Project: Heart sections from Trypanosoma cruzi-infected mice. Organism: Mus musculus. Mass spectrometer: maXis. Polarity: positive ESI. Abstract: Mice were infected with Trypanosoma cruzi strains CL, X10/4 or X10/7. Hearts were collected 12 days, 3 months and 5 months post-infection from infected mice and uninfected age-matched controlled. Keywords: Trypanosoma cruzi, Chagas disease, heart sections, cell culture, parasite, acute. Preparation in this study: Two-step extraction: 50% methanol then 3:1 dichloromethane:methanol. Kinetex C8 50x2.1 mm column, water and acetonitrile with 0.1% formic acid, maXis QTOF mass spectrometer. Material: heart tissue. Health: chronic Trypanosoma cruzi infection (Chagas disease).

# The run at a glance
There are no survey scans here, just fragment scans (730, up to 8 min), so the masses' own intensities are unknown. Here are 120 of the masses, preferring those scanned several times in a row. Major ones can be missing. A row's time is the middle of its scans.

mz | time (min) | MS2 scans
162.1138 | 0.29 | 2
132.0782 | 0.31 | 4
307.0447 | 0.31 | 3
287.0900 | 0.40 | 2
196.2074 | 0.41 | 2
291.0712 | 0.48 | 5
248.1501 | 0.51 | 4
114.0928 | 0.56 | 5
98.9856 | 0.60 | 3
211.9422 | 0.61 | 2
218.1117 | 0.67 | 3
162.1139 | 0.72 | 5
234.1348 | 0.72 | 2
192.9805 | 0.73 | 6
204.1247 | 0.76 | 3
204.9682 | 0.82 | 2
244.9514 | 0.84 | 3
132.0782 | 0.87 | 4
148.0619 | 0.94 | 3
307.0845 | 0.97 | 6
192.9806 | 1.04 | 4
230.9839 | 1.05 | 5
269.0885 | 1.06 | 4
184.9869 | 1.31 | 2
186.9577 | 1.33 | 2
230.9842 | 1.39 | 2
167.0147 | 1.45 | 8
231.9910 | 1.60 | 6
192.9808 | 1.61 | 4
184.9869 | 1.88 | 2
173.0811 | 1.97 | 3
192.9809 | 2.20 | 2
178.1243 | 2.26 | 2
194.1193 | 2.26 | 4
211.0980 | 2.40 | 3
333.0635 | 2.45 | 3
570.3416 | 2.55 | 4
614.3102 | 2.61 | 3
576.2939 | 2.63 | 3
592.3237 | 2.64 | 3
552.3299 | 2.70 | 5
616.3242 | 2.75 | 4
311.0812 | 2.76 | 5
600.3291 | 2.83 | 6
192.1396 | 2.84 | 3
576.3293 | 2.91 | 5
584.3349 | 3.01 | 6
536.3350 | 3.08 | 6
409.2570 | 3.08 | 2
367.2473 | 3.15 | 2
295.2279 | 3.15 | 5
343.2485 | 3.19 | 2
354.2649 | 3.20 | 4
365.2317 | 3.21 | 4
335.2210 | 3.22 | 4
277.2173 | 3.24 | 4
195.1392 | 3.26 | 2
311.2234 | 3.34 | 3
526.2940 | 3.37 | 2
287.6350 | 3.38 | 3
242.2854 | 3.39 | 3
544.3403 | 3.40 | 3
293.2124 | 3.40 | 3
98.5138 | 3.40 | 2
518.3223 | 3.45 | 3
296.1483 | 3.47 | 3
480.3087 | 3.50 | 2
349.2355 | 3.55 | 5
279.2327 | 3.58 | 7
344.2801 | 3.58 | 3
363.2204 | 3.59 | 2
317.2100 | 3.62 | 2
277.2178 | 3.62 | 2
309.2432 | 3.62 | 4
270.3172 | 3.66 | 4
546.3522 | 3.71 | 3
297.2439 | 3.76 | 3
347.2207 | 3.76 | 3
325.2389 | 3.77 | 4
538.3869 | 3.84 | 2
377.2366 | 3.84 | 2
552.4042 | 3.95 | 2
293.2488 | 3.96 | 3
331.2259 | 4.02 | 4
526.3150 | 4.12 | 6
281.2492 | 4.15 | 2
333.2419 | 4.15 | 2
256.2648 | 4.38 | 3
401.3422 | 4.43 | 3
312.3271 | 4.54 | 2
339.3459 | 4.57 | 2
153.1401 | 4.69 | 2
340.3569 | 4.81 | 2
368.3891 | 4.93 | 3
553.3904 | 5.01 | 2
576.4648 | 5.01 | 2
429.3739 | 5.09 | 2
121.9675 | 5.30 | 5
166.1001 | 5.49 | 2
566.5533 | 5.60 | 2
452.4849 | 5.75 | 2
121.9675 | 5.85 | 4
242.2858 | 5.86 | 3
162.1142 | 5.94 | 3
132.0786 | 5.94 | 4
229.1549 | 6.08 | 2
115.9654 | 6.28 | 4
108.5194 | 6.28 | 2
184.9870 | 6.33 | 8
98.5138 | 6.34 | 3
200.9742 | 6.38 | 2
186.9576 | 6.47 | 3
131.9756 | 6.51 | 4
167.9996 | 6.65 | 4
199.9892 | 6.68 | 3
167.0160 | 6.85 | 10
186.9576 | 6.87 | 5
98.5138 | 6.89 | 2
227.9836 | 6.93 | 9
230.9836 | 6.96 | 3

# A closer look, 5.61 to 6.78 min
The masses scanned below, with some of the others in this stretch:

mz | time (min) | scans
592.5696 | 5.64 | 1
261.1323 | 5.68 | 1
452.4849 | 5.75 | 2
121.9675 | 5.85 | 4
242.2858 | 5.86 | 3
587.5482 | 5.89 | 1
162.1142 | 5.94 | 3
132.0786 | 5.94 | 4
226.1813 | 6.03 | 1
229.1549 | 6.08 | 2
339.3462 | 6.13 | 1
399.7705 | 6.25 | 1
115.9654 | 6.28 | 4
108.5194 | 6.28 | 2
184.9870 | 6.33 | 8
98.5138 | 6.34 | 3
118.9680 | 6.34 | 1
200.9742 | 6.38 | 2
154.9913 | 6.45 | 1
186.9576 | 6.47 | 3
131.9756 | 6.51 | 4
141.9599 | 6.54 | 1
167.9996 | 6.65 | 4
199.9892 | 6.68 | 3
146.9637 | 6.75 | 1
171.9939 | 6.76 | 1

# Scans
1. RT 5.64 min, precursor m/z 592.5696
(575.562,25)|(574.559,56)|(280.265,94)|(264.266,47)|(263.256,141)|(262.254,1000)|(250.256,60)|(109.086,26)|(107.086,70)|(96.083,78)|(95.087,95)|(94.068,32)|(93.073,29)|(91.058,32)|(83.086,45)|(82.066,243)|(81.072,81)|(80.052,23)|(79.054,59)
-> A weak lead: Cer 38:2;O2, C38H73NO3, [M+H]+.
Peaks: 574.559 C38H72NO2+ (loss of H2O) | 280.265 C18H34NO+ | 264.266 C18H34N+ | 262.254 C18H32N+ | 250.256 C17H32N+ | 107.086 C8H11+ | 95.087 C7H11+ | 83.086 C6H11+ | 82.066 C5H8N+ | 79.054 C6H7+

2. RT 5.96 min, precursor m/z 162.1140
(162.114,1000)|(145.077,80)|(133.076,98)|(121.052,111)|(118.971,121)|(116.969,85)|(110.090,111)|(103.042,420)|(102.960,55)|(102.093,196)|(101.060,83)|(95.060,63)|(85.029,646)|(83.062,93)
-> Losses from the precursor: C2H4O2 to 102.093. Small ions: 83.062 C4H7N2+.

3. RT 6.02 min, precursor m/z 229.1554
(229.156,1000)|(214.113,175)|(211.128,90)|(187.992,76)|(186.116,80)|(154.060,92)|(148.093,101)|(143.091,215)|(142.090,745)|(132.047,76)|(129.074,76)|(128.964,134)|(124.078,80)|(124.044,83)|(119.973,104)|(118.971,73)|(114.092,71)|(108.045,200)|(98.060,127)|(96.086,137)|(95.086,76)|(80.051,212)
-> Best ion formula, uncertain: C11H21N2O3+. The call may need more than this one scan. Much of the strong signal is not assigned to this ion.

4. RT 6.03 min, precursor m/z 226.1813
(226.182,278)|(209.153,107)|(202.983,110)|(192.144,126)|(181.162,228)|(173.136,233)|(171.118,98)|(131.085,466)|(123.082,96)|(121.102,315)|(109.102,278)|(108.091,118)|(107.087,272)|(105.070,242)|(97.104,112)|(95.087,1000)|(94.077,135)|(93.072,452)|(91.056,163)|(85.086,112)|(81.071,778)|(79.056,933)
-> Best ion formula, uncertain: C13H24NO2+.
Peaks: 226.182 C13H24NO2+ (precursor) | 209.153 C13H21O2+ (loss of NH3) | 131.085 C10H11+ | 121.102 C9H13+ (loss of C4H11NO2) | 109.102 C8H13+ (loss of C5H11NO2) | 107.087 C8H11+ (loss of C5H13NO2) | 105.070 C8H9+ | 95.087 C7H11+ (loss of C6H13NO2) | 81.071 C6H9+ (loss of C7H15NO2) | 79.056 C6H7+ (loss of C7H17NO2)

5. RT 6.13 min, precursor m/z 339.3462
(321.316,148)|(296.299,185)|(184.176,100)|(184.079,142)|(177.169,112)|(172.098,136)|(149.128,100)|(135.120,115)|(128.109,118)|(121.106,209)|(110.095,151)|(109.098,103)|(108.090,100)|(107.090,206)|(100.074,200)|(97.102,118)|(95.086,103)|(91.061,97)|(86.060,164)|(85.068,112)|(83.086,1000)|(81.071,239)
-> Small ions: 128.109 C7H14NO+, 97.102 C7H13+, 86.060 C4H8NO+, 83.086 C6H11+, 81.071 C6H9+.

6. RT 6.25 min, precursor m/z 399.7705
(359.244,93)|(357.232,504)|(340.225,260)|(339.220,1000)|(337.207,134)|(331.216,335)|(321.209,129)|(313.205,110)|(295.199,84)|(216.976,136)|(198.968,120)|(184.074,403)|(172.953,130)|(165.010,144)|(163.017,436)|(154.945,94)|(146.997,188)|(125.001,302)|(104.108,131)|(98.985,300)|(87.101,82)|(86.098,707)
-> Small ions: 104.108 C5H14NO+, 86.098 C5H12N+.

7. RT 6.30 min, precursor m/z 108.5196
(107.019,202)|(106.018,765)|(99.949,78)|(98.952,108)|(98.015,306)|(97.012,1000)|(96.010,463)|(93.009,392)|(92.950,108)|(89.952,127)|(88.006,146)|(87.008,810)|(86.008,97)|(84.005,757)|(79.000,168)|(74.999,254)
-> No annotation.

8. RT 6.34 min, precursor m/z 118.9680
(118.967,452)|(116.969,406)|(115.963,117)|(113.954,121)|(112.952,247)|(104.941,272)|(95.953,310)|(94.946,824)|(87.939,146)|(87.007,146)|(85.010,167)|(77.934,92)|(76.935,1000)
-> Reads as inorganic or metal-containing ion.

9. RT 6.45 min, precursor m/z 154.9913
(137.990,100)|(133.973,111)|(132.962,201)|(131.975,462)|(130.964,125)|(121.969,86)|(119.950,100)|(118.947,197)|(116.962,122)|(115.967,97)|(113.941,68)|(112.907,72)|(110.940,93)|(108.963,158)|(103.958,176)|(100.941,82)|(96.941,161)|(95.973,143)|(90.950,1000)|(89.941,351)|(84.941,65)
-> Reads as inorganic or metal-containing ion. A better scan would help confirm this.

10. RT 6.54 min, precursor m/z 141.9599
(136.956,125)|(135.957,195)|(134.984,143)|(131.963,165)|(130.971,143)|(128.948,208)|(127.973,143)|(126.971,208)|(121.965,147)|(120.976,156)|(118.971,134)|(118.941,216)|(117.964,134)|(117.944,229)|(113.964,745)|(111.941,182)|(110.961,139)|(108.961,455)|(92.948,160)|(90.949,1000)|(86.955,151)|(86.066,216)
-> Reads as inorganic or metal-containing ion. A better scan would help confirm this.

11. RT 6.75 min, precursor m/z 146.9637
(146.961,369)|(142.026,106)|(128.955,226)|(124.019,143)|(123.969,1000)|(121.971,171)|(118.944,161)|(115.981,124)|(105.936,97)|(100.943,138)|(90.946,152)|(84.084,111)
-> Reads as inorganic or metal-containing ion. A better scan would help confirm this.

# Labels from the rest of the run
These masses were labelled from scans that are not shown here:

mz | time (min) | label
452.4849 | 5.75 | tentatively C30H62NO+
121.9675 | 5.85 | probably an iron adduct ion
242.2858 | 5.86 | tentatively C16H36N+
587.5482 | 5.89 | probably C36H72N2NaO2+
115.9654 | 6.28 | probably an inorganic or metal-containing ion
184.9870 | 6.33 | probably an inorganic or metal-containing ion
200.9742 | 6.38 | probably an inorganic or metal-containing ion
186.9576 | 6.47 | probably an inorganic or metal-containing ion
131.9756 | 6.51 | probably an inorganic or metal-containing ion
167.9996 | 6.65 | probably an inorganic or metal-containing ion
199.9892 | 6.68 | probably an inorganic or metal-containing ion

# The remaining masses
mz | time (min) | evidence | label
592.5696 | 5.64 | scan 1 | tentatively Cer 38:2;O2, C38H73NO3 [M+H]+
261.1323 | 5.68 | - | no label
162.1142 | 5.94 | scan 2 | no label
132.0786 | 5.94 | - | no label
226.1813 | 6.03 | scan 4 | tentatively C13H24NO2+
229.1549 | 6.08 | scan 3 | tentatively C11H21N2O3+ (the spectrum may be mixed)
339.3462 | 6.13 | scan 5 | no label
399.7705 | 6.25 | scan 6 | no label
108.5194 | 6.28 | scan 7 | no label
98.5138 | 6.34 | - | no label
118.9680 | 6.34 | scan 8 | probably an inorganic or metal-containing ion
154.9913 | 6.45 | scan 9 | probably an inorganic or metal-containing ion
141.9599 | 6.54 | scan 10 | probably an inorganic or metal-containing ion
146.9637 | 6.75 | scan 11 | probably an inorganic or metal-containing ion
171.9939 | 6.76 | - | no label